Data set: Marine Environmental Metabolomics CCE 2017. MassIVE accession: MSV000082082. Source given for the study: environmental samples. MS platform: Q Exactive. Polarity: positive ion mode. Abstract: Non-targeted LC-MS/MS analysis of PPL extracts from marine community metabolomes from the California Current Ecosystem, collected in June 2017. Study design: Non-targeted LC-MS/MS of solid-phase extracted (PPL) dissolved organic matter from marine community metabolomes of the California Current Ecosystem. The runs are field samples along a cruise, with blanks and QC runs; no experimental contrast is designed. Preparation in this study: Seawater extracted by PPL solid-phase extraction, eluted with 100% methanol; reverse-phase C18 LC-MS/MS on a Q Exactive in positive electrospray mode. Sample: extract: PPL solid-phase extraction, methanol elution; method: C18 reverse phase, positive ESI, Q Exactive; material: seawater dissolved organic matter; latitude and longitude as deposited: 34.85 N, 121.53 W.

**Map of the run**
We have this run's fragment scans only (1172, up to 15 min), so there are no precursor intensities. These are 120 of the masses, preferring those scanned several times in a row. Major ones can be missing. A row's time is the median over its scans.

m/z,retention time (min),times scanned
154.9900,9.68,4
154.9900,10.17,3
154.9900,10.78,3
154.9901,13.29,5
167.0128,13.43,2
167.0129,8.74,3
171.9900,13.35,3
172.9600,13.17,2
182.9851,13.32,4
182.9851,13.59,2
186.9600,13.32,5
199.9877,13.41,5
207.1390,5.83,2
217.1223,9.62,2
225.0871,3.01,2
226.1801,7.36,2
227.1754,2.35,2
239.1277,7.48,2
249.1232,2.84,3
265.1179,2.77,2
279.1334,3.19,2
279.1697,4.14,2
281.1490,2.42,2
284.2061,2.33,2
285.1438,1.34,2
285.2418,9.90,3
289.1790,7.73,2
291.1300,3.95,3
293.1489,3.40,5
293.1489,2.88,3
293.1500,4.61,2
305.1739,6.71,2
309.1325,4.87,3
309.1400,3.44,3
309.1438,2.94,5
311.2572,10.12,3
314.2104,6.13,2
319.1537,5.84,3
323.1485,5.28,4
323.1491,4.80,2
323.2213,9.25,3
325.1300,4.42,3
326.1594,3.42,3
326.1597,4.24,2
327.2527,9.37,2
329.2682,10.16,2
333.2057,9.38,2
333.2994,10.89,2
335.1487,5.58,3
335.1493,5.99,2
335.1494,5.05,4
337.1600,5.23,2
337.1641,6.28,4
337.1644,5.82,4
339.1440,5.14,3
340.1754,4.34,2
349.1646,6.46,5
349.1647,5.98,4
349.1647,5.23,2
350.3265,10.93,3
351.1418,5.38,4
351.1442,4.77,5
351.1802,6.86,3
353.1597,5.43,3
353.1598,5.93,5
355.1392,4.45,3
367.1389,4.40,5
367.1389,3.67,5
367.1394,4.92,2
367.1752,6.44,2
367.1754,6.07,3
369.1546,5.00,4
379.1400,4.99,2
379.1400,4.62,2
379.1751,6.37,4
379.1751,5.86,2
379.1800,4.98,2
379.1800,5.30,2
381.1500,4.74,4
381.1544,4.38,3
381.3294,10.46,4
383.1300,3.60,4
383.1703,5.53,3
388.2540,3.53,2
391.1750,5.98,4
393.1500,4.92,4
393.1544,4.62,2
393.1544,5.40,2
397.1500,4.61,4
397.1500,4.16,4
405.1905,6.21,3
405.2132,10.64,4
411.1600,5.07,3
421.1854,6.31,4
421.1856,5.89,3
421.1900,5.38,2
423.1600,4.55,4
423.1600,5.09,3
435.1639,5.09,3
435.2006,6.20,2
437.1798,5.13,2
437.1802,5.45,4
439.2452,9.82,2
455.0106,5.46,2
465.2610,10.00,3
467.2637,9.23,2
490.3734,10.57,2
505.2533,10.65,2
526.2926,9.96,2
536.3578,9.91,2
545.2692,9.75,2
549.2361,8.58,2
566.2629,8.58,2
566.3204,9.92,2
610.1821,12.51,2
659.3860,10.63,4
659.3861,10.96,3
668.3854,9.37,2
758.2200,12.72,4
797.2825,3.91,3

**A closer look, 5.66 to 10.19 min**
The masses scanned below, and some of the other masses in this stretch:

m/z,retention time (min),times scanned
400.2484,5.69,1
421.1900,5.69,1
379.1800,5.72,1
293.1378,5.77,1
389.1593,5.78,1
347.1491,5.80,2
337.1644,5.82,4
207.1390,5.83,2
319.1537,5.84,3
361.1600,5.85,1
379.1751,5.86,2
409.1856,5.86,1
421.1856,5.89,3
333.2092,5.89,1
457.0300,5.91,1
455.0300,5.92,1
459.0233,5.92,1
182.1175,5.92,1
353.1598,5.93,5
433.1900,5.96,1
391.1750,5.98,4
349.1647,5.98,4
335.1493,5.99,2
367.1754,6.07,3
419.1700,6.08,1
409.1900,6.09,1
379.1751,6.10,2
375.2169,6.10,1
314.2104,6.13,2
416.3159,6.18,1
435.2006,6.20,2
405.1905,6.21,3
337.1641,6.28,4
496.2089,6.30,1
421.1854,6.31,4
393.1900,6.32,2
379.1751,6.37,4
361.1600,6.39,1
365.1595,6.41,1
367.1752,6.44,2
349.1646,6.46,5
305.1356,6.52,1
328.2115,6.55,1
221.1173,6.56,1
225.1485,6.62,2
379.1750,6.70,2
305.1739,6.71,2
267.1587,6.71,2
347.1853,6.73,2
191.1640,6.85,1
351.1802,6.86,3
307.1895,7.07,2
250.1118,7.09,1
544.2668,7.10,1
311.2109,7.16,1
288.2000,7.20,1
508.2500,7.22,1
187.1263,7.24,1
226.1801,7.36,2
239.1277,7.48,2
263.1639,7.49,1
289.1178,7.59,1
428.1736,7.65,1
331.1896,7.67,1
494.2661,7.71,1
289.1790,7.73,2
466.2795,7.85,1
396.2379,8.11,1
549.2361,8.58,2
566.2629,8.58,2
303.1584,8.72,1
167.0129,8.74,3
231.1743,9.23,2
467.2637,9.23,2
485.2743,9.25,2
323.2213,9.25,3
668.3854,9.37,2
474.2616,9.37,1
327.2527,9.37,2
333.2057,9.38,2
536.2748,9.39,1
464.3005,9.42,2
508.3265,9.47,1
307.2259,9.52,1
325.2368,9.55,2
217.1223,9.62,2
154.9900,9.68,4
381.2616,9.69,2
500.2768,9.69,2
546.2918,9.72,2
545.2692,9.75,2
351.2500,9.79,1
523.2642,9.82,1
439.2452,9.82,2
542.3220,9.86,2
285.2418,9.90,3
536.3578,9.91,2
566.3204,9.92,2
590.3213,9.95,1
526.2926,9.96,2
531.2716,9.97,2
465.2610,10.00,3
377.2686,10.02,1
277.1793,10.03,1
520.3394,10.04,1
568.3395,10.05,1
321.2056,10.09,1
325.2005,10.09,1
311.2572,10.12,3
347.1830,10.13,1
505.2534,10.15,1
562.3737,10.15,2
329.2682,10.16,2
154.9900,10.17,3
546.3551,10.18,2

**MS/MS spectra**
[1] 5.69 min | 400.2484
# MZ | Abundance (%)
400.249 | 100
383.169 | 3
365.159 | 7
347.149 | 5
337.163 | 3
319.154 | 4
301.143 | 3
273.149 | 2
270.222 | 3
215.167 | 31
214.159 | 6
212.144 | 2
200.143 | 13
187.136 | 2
Tentative composition C24H34NO4+. (p = 0.90).
Fragment ions:
  400.249 precursor
  301.143 C18H21O4+
  273.149 C17H21O3+
  270.222 C19H28N+
  215.167 C15H21N+•
  214.159 C15H20N+
  200.143 C14H18N+

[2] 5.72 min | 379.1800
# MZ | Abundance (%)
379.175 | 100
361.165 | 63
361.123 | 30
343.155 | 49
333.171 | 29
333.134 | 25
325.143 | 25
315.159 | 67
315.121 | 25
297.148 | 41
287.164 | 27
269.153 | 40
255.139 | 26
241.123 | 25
Probably not a sample metabolite as such: calcium adduct ion, CaC16H34NO4Cl+. (p = 0.55)

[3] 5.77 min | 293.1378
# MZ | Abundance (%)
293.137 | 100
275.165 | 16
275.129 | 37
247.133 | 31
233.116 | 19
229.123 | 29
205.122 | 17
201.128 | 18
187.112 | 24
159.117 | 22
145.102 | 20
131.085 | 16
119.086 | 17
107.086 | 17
Composition C16H21O5+; not identified further. (p = 1.00).
Fragment ions:
  293.137 precursor
  247.133 C15H19O3+
  229.123 C15H17O2+
  205.122 C13H17O2+
  201.128 C14H17O+
  187.112 C13H15O+
  159.117 C12H15+
  131.085 C10H11+
  119.086 C9H11+
  107.086 C8H11+

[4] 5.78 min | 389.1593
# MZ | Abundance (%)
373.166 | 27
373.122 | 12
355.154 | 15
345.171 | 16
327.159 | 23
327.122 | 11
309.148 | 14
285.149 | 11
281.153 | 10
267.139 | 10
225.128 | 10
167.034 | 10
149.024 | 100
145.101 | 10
Tentative composition C21H25O7+. This scan alone may not settle the call. (p = 0.79).
Fragment ions:
  345.171 C20H25O5+
  327.159 C20H23O4+
  327.122 C19H19O5+
  309.148 C20H21O3+
  285.149 C18H21O3+
  267.139 C18H19O2+
  225.128 C16H17O+
  167.034 C8H7O4+
  149.024 C8H5O3+

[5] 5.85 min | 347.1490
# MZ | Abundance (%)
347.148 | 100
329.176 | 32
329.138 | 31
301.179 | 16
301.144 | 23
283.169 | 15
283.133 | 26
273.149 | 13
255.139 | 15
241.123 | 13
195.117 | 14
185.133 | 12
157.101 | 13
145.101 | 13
Ion C19H23O6+, likely [M+H]+ of C19H22O6; structure open. (p = 0.77).
Chance of each structure for C19H22O6 [M+H]+:
  Gibberellic acid, C=C1CC23CC1(O)CCC2C12C=CC(O)C(C)(C(=O)O1)C2C3C(=O)O, p=0.17
  Ponalactone A, CC(C)C1OC(=O)C=C2C1=CC1OC(=O)C3(C)C(O)C4OC4C2(C)C13, p=0.06
  something else, p=0.77
Fragment ions:
  347.148 precursor
  329.138 C19H21O5+
  301.144 C18H21O4+
  283.133 C18H19O3+
  273.149 C17H21O3+
  255.139 C17H19O2+
  241.123 C16H17O2+
  195.117 C15H15+
  185.133 C14H17+
  157.101 C12H13+

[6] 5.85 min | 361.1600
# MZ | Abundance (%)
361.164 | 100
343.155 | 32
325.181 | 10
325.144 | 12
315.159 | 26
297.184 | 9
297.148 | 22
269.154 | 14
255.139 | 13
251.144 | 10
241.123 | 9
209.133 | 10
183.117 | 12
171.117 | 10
Small ions: 171.117 C13H15+.

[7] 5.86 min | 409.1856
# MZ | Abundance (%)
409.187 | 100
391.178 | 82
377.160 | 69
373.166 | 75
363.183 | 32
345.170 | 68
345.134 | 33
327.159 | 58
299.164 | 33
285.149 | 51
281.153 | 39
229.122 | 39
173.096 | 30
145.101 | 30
Ion C21H29O8+, likely [M+H]+ of C21H28O8; structure open. (p = 0.94).
Fragment ions:
  409.187 precursor
  377.160 C20H25O7+
  373.166 C21H25O6+
  345.170 C20H25O5+
  345.134 C19H21O6+
  327.159 C20H23O4+
  299.164 C19H23O3+
  285.149 C18H21O3+
  281.153 C19H21O2+
  229.122 C15H17O2+
  173.096 C12H13O+

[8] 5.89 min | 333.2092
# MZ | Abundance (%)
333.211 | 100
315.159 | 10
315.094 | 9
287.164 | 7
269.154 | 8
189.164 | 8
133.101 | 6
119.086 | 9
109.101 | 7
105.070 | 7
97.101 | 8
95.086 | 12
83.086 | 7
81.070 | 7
Small ions: 133.101 C10H13+, 119.086 C9H11+, 109.101 C8H13+, 105.070 C8H9+, 97.101 C7H13+, 95.086 C7H11+, 83.086 C6H11+, 81.070 C6H9+.

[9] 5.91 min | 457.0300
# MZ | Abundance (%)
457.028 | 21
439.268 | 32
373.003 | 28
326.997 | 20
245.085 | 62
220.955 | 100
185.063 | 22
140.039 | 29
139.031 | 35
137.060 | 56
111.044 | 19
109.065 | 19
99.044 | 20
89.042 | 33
Small ions: 137.060 C8H9O2+, 111.044 C6H7O2+, 109.065 C7H9O+, 99.044 C5H7O2+.

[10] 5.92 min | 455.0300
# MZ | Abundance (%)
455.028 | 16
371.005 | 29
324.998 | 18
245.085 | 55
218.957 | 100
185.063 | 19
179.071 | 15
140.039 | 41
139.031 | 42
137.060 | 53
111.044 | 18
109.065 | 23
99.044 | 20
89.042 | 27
Small ions: 137.060 C8H9O2+, 111.044 C6H7O2+, 109.065 C7H9O+, 99.044 C5H7O2+.

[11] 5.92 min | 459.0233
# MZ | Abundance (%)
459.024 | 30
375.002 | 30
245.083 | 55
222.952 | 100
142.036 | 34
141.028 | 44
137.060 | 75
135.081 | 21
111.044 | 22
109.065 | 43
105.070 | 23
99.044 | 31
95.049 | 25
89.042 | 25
Small ions: 137.060 C8H9O2+, 135.081 C9H11O+, 111.044 C6H7O2+, 109.065 C7H9O+, 105.070 C8H9+, 99.044 C5H7O2+, 95.049 C6H7O+.

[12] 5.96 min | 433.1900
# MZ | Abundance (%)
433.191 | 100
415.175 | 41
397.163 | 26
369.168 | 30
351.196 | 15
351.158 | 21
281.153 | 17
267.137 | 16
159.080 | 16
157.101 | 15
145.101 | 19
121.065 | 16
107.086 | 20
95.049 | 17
Small ions: 157.101 C12H13+, 121.065 C8H9O+, 107.086 C8H11+, 95.049 C6H7O+.

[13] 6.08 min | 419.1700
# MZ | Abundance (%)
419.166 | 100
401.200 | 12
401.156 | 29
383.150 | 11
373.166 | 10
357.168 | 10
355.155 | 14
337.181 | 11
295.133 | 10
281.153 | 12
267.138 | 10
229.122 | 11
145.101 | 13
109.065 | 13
Mass differences fit 2 H2O to 383.150, CH2O2 to 373.166, CH2O2 + H2O to 355.155. Small ions: 109.065 C7H9O+.

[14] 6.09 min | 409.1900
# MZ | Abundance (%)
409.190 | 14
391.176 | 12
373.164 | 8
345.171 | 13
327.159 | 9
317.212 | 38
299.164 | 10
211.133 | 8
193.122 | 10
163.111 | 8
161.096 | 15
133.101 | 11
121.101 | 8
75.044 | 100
Probably not a sample metabolite as such: calcium adduct ion, CaC17H36NO5Cl+. This scan alone may not settle the call. (p = 0.79)

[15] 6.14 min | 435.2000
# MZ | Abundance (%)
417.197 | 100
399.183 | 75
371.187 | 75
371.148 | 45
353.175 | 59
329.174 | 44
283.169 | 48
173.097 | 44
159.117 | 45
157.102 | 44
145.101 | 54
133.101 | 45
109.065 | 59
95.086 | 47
Tentative composition C23H31O8+. This scan alone may not settle the call. (p = 0.84).
Fragment ions:
  353.175 C22H25O4+
  329.174 C20H25O4+
  283.169 C19H23O2+
  173.097 C12H13O+
  159.117 C12H15+
  157.102 C12H13+
  133.101 C10H13+
  109.065 C7H9O+
  95.086 C7H11+

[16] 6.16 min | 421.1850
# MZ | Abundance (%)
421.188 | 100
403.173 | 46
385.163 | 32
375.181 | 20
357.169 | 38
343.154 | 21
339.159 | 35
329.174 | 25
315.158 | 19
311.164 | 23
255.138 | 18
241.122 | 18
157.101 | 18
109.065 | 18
Ion C22H29O8+, likely [M+H]+ of C22H28O8; structure open. (p = 0.85).
Chance of each structure for C22H28O8 [M+H]+:
  CC1CC12C(=O)C1=C(C(=O)C2O)C2(C)CCCC(C)(CC(=O)O)C2C(O)C1OC=O, p=0.10
  something else, p=0.90
Fragment ions:
  421.188 precursor
  375.181 C21H27O6+
  357.169 C21H25O5+
  343.154 C20H23O5+
  339.159 C21H23O4+
  329.174 C20H25O4+
  315.158 C19H23O4+
  311.164 C20H23O3+
  255.138 C17H19O2+
  241.122 C16H17O2+
  157.101 C12H13+
  109.065 C7H9O+

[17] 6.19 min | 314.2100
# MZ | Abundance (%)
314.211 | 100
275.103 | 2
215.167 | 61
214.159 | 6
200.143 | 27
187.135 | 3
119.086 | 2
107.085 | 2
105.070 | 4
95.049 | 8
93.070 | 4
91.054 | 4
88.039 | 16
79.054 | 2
Tentative composition C20H28NO2+. (p = 0.74).
Fragment ions:
  314.211 precursor
  215.167 C15H21N+•
  214.159 C15H20N+
  200.143 C14H18N+
  105.070 C8H9+
  95.049 C6H7O+
  93.070 C7H9+
  91.054 C7H7+
  88.039 C3H6NO2+

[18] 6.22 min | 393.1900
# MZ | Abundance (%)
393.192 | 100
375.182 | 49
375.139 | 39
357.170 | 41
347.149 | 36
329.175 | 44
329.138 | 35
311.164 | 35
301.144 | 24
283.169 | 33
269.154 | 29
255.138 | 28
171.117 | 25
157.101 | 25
Ion C21H29O7+, likely [M+H]+ of C21H28O7; structure open. (p = 0.84).
Fragment ions:
  393.192 precursor
  357.170 C21H25O5+
  347.149 C19H23O6+
  329.175 C20H25O4+
  329.138 C19H21O5+
  311.164 C20H23O3+
  301.144 C18H21O4+
  283.169 C19H23O2+
  269.154 C18H21O2+
  255.138 C17H19O2+
  171.117 C13H15+
  157.101 C12H13+

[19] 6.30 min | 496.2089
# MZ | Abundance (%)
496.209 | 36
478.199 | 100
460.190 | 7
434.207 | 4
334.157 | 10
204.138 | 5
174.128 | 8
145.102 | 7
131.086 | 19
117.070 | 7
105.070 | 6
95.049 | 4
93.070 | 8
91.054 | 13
Tentative formulas, best first: C24H35NO8P+, score 0.72; C29H31NNaO5+, score 0.23. Top candidate: [M+H]+ of C24H34NO8P. If C24H35NO8P+: peaks explained: 478.199 C24H33NO7P+, 460.190 C24H31NO6P+, 334.157 C18H25NO3P+, 204.138 C13H18NO+, 174.128 C12H16N+, 131.086 C10H11+, 117.070 C9H9+, 105.070 C8H9+, 95.049 C6H7O+, 93.070 C7H9+, 91.054 C7H7+. Mass differences fit H2O to 478.199.

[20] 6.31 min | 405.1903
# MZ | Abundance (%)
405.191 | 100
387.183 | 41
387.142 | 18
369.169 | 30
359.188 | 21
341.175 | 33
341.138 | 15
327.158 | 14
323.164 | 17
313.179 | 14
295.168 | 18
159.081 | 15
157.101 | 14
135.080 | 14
Ion C22H29O7+, likely [M+H]+ of C22H28O7; structure open. (p = 0.82).
Fragment ions:
  405.191 precursor
  369.169 C22H25O5+
  341.175 C21H25O4+
  341.138 C20H21O5+
  323.164 C21H23O3+
  313.179 C20H25O3+
  295.168 C20H23O2+
  159.081 C11H11O+
  157.101 C12H13+
  135.080 C9H11O+

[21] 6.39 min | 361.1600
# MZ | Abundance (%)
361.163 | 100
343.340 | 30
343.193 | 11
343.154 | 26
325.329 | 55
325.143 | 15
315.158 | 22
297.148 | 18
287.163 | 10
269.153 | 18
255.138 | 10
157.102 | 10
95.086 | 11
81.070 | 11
Small ions: 157.102 C12H13+, 95.086 C7H11+, 81.070 C6H9+.

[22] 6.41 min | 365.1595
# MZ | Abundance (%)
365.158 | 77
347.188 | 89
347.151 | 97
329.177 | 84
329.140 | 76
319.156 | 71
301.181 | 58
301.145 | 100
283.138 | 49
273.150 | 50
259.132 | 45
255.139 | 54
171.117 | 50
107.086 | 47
Ion C19H25O7+, likely [M+H]+ of C19H24O7; structure open. (p = 0.87).
Fragment ions:
  365.158 precursor
  259.132 C16H19O3+
  255.139 C17H19O2+
  171.117 C13H15+
  107.086 C8H11+

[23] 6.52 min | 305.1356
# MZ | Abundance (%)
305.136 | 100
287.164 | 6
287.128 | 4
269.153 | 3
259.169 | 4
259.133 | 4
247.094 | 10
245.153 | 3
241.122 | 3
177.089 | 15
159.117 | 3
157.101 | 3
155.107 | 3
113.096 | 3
Ion C15H22NaO5+, likely [M+Na]+ of C15H22O5; structure open. (p = 0.90).
Fragment ions:
  305.136 precursor
  247.094 C12H16NaO4+
  177.089 C9H14NaO2+
  159.117 C12H15+
  157.101 C12H13+
  155.107 C9H15O2+
  113.096 C7H13O+

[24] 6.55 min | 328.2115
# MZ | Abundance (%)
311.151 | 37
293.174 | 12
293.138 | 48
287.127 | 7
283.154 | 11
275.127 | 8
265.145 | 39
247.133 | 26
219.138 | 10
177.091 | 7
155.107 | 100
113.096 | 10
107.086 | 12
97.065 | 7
Ion C17H30NO5+, likely [M+NH4]+ of C17H26O5; structure open. (p = 0.78).
Fragment ions:
  283.154 C15H23O5+
  247.133 C15H19O3+
  219.138 C14H19O2+
  177.091 C11H13O2+
  155.107 C9H15O2+
  113.096 C7H13O+
  107.086 C8H11+
  97.065 C6H9O+

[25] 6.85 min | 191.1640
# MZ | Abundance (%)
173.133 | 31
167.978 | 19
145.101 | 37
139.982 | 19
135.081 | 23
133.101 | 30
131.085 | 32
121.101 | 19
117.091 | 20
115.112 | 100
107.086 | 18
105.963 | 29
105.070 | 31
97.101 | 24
Tentative composition C10H23O3+.

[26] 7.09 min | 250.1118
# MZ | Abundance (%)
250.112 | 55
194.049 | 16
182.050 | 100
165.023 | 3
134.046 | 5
Tentatively N-(3-methylbut-2-enyl)-2-methylsulfanyl-7H-purin-6-amine, CSc1nc(NCC=C(C)C)c2[nH]cnc2n1 (C11H15N5S, [M+H]+). (p = 0.61).
Chance of each structure for C11H15N5S [M+H]+:
  N-(3-methylbut-2-enyl)-2-methylsulfanyl-7H-purin-6-amine, CSc1nc(NCC=C(C)C)c2[nH]cnc2n1, p=0.61
  something else, p=0.39
Fragment ions:
  250.112 precursor
  194.049 C7H8N5S+
  182.050 C6H8N5S+
  134.046 C5H4N5+

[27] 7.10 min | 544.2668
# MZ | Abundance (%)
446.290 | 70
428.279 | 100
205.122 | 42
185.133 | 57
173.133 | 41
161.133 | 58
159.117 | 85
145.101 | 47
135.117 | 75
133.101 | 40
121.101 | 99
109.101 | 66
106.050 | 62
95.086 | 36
Tentative formulas, best first: C31H39NNaO6+, score 0.10. Mass differences fit H3PO4 to 446.290. Small ions: 173.133 C13H17+, 161.133 C12H17+, 159.117 C12H15+, 135.117 C10H15+, 133.101 C10H13+, 121.101 C9H13+, 109.101 C8H13+, 106.050 C3H8NO3+, 95.086 C7H11+.

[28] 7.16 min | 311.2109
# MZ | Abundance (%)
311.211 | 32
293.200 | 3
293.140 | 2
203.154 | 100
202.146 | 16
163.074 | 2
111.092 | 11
Tentative composition C20H27N2O+. (p = 0.79).
Fragment ions:
  311.211 precursor
  203.154 C13H19N2+
  202.146 C13H18N2+•
  111.092 C6H11N2+

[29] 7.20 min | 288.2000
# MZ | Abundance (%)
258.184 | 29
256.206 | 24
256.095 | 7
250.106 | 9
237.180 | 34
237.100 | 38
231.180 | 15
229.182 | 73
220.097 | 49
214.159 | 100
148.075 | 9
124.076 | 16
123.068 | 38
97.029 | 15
No annotation.

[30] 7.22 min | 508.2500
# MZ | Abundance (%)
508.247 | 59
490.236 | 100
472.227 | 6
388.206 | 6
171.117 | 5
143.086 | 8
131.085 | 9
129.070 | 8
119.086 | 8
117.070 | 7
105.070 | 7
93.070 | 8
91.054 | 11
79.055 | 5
Small ions: 171.117 C13H15+, 143.086 C11H11+, 131.085 C10H11+, 129.070 C10H9+, 119.086 C9H11+, 117.070 C9H9+, 105.070 C8H9+, 93.070 C7H9+, 91.054 C7H7+.

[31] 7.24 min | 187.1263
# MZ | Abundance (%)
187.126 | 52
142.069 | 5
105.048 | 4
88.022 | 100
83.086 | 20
Likely 3-cyclohexyl-1,1-dimethylthiourea, CN(C)C(=S)NC1CCCCC1 (C9H18N2S, [M+H]+). (p = 0.76).
Chance of each structure for C9H18N2S [M+H]+:
  3-cyclohexyl-1,1-dimethylthiourea, CN(C)C(=S)NC1CCCCC1, p=0.76
  something else, p=0.24
Fragment ions:
  187.126 precursor
  142.069 C7H12NS+
  88.022 C3H6NS+
  83.086 C6H11+ (*C1CCCCC1)

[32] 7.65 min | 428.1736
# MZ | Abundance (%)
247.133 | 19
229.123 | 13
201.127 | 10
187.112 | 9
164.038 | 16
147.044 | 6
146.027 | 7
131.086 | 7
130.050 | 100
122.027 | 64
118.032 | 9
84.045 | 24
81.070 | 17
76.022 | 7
Ion C20H30NO7S+, likely [M+H]+ of C20H29NO7S; structure open. (p = 0.79).
Fragment ions:
  247.133 C15H19O3+
  229.123 C15H17O2+
  201.127 C14H17O+
  187.112 C13H15O+
  164.038 C5H10NO3S+
  147.044 C9H7O2+
  146.027 C5H8NO2S+
  131.086 C10H11+
  130.050 C5H8NO3+
  122.027 C3H8NO2S+
  118.032 C4H8NOS+
  84.045 C4H6NO+
  81.070 C6H9+
  76.022 C2H6NS+

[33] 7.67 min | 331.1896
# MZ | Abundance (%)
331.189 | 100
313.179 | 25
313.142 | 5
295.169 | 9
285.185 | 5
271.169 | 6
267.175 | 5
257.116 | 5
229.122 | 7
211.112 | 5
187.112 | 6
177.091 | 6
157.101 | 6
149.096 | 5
Composition C20H27O4+; not identified further. (p = 1.00).
Fragment ions:
  331.189 precursor
  295.169 C20H23O2+
  285.185 C19H25O2+
  271.169 C18H23O2+
  267.175 C19H23O+
  229.122 C15H17O2+
  211.112 C15H15O+
  187.112 C13H15O+
  177.091 C11H13O2+
  157.101 C12H13+
  149.096 C10H13O+

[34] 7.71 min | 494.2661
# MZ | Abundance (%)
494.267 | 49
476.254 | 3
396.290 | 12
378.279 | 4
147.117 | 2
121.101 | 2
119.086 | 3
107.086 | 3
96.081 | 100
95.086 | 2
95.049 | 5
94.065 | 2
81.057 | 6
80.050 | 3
Mass differences fit H3PO4 to 396.290. Small ions: 96.081 C6H10N+, 95.049 C6H7O+.

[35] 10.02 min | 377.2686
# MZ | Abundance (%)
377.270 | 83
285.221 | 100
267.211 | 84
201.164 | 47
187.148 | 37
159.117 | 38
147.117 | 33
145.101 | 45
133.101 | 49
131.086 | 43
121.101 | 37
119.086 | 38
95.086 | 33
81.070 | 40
Composition C23H37O4+; not identified further. (p = 1.00).
Fragment ions:
  377.270 precursor
  285.221 C20H29O+
  267.211 C20H27+
  201.164 C15H21+
  187.148 C14H19+
  159.117 C12H15+
  147.117 C11H15+
  133.101 C10H13+
  131.086 C10H11+
  121.101 C9H13+
  119.086 C9H11+
  95.086 C7H11+
  81.070 C6H9+

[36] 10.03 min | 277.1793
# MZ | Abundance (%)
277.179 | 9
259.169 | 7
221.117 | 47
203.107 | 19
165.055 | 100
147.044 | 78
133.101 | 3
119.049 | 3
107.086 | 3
Composition C17H25O3+; not identified further. (p = 1.00).
Fragment ions:
  277.179 precursor
  259.169 C17H23O2+
  221.117 C13H17O3+
  203.107 C13H15O2+
  165.055 C9H9O3+
  147.044 C9H7O2+

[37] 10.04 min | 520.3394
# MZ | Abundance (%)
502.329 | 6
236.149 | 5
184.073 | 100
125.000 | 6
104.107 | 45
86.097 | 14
[M+H]+ of LPC 18:2, C26H50NO7P (rule-based lipid annotation).
Fragment ions:
  502.329 C26H49NO6P+
  184.073 C5H15NO4P+
  125.000 C2H6O4P+
  104.107 C5H14NO+
  86.097 C5H12N+

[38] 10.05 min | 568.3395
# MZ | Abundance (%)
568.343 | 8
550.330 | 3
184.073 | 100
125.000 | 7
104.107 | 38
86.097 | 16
LPC 22:6, C30H50NO7P, [M+H]+; lysophosphatidylcholine by its class-specific fragments.
Fragment ions:
  568.343 precursor
  184.073 C5H15NO4P+
  125.000 C2H6O4P+
  104.107 C5H14NO+
  86.097 C5H12N+

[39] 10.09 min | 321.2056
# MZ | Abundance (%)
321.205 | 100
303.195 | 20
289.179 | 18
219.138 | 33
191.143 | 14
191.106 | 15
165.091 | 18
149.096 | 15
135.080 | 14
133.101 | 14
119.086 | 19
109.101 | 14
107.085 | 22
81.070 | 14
Composition C19H29O4+; not identified further. (p = 1.00).
Fragment ions:
  321.205 precursor
  303.195 C19H27O3+
  289.179 C18H25O3+
  219.138 C14H19O2+
  191.143 C13H19O+
  191.106 C12H15O2+
  165.091 C10H13O2+
  149.096 C10H13O+
  135.080 C9H11O+
  133.101 C10H13+
  119.086 C9H11+
  109.101 C8H13+
  107.085 C8H11+
  81.070 C6H9+

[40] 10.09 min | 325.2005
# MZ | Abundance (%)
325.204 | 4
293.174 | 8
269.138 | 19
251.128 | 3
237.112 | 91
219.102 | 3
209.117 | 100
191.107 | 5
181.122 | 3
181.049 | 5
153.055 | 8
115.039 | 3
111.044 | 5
Tentative composition C18H29O5+. (p = 0.84).
Fragment ions:
  325.204 precursor
  293.174 C17H25O4+
  269.138 C14H21O5+
  237.112 C13H17O4+
  209.117 C12H17O3+
  191.107 C12H15O2+
  181.049 C9H9O4+
  153.055 C8H9O3+
  111.044 C6H7O2+

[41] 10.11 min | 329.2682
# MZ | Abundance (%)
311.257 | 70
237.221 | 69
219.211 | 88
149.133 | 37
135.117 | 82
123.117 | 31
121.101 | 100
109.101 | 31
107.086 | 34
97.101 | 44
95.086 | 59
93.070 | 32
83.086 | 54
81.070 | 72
Composition C19H37O4+; not identified further. (p = 1.00).
Fragment ions:
  311.257 C19H35O3+
  237.221 C16H29O+
  219.211 C16H27+
  149.133 C11H17+
  135.117 C10H15+
  123.117 C9H15+
  121.101 C9H13+
  109.101 C8H13+
  107.086 C8H11+
  97.101 C7H13+
  95.086 C7H11+
  93.070 C7H9+
  83.086 C6H11+
  81.070 C6H9+

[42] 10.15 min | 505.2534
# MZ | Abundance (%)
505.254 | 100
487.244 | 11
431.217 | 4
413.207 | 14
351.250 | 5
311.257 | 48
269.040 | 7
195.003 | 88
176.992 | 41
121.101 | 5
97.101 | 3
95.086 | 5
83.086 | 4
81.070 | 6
Lipid LPG 16:1 (C22H43O9P, [M+Na]+); chains and positions are not fixed. (p = 0.99).
Fragment ions:
  505.254 precursor
  487.244 C22H41NaO8P+
  431.217 C19H37NaO7P+
  413.207 C19H35NaO6P+
  351.250 C19H36NaO4+
  311.257 C19H35O3+
  195.003 C3H9NaO6P+
  176.992 C3H7NaO5P+
  121.101 C9H13+
  95.086 C7H11+
  83.086 C6H11+
  81.070 C6H9+

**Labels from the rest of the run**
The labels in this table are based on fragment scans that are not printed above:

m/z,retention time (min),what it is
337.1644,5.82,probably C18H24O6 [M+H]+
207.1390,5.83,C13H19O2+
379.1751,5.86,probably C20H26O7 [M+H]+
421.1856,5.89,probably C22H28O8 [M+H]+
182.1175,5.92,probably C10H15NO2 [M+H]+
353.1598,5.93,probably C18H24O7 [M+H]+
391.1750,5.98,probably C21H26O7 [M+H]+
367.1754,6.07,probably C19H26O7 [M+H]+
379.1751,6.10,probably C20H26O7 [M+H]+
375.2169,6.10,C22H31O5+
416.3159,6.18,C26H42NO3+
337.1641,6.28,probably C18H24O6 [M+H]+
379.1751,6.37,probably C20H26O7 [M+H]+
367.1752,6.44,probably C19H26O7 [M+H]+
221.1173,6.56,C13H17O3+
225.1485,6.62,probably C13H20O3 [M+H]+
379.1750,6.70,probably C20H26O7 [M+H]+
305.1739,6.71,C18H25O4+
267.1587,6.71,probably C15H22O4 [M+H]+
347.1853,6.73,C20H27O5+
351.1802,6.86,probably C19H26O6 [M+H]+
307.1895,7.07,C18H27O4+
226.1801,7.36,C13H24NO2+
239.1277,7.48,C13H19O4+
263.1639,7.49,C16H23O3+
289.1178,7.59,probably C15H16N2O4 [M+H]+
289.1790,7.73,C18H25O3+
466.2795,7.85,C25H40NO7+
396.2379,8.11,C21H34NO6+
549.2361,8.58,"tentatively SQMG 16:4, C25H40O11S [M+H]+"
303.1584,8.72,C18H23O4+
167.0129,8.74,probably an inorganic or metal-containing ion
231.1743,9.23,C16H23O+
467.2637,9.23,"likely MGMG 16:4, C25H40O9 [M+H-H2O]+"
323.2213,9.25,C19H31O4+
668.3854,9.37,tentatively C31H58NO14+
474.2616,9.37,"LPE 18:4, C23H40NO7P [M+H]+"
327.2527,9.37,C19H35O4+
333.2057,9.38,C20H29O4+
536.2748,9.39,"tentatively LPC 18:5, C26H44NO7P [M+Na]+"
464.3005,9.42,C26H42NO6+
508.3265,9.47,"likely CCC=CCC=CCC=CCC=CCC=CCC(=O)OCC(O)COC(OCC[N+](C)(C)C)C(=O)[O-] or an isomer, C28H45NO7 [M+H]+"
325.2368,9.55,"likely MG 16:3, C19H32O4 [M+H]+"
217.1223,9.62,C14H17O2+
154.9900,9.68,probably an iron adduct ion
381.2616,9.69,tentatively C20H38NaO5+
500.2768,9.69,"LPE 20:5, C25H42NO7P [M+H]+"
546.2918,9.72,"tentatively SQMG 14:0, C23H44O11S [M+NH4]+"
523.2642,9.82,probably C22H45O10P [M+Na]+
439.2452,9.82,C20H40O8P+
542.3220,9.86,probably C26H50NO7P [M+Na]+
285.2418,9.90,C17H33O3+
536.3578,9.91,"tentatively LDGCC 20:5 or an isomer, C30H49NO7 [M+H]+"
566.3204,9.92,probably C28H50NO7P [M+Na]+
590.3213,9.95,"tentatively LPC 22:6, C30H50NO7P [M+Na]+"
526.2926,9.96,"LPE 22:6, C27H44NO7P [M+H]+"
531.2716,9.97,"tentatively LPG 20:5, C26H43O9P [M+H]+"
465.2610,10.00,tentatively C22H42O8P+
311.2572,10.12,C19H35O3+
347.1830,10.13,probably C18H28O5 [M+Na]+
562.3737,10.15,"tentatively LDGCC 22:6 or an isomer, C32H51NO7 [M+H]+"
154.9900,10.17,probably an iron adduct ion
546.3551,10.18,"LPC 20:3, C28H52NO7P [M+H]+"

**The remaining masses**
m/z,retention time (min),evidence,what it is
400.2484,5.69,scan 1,tentatively C24H34NO4+
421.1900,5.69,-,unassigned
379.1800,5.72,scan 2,probably a calcium adduct ion
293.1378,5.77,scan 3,C16H21O5+
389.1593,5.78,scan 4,tentatively C21H25O7+
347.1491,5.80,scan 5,probably C19H22O6 [M+H]+
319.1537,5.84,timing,probably [M+H-H2O]+ of the molecule that gives 337.1644 (C18H24O6)
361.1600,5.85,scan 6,unassigned
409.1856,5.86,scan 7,probably C21H28O8 [M+H]+
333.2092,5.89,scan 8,unassigned
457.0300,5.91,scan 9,unassigned
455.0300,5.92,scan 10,unassigned
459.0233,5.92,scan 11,unassigned
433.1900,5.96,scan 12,unassigned
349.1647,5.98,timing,probably [M+H-H2O]+ of the molecule that gives 367.1754 (C19H26O7)
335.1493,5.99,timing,probably [M+H-H2O]+ of the molecule that gives 353.1598 (C18H24O7)
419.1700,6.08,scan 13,unassigned
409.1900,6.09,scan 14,probably a calcium adduct ion
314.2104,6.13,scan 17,tentatively C20H28NO2+
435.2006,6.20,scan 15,tentatively C23H31O8+
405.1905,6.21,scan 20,probably C22H28O7 [M+H]+
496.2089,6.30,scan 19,unassigned
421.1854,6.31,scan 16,probably C22H28O8 [M+H]+
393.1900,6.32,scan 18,probably C21H28O7 [M+H]+
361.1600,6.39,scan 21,unassigned
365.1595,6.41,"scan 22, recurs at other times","probably C19H24O7 [M+H]+ (perhaps background, or a peak's tail)"
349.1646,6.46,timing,probably [M+H-H2O]+ of the molecule that gives 367.1752 (C19H26O7)
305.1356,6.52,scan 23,probably C15H22O5 [M+Na]+
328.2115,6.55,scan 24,probably C17H26O5 [M+NH4]+
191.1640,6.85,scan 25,tentatively C10H23O3+
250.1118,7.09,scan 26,"tentatively N-(3-methylbut-2-enyl)-2-methylsulfanyl-7H-purin-6-amine, C11H15N5S [M+H]+"
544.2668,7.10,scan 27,unassigned
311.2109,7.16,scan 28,tentatively C20H27N2O+
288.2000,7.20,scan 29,unassigned
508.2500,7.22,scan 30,unassigned
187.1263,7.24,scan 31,"likely 3-cyclohexyl-1,1-dimethylthiourea, C9H18N2S [M+H]+"
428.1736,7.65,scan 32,probably C20H29NO7S [M+H]+
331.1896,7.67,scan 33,C20H27O4+
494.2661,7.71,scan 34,unassigned
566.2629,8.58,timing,probably [M+NH4]+ of the molecule that gives 549.2361 (tentatively SQMG 16:4)
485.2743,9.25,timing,probably [M+H]+ of the molecule that gives 467.2637 (likely MGMG 16:4)
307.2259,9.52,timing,probably [M+H-H2O]+ of the molecule that gives 325.2368 (likely MG 16:3)
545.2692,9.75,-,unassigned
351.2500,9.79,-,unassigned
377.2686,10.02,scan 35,C23H37O4+
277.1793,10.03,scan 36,C17H25O3+
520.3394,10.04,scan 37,"LPC 18:2, C26H50NO7P [M+H]+"
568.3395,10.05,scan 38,"LPC 22:6, C30H50NO7P [M+H]+"
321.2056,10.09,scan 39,C19H29O4+
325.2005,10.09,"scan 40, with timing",probably [M+H]+ of the molecule that gives 347.1830 (C18H28O5)
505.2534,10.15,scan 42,"LPG 16:1, C22H43O9P [M+Na]+"
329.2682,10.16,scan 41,C19H37O4+

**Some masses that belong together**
- At 5.82 min, 2 masses probably come from one molecule, C18H24O6: 337.1644 [M+H]+ and 319.1537 [M+H-H2O]+.
- At 5.93 min, 2 masses probably come from one molecule, C18H24O7: 353.1598 [M+H]+ and 335.1493 [M+H-H2O]+.
- At 6.07 min, 2 masses probably come from one molecule, C19H26O7: 367.1754 [M+H]+ and 349.1647 [M+H-H2O]+.
- At 6.44 min, 2 masses probably come from one molecule, C19H26O7: 367.1752 [M+H]+ and 349.1646 [M+H-H2O]+.
- At 8.58 min, 2 masses probably come from one molecule, tentatively SQMG 16:4 (C25H40O11S): 549.2361 [M+H]+ and 566.2629 [M+NH4]+.
- At 9.23 min, 2 masses probably come from one molecule, likely MGMG 16:4 (C25H40O9): 467.2637 [M+H-H2O]+ and 485.2743 [M+H]+.
- At 9.55 min, 2 masses probably come from one molecule, likely MG 16:3 (C19H32O4): 325.2368 [M+H]+ and 307.2259 [M+H-H2O]+.
- At 10.13 min, 2 masses probably come from one molecule, C18H28O5: 347.1830 [M+Na]+ and 325.2005 [M+H]+.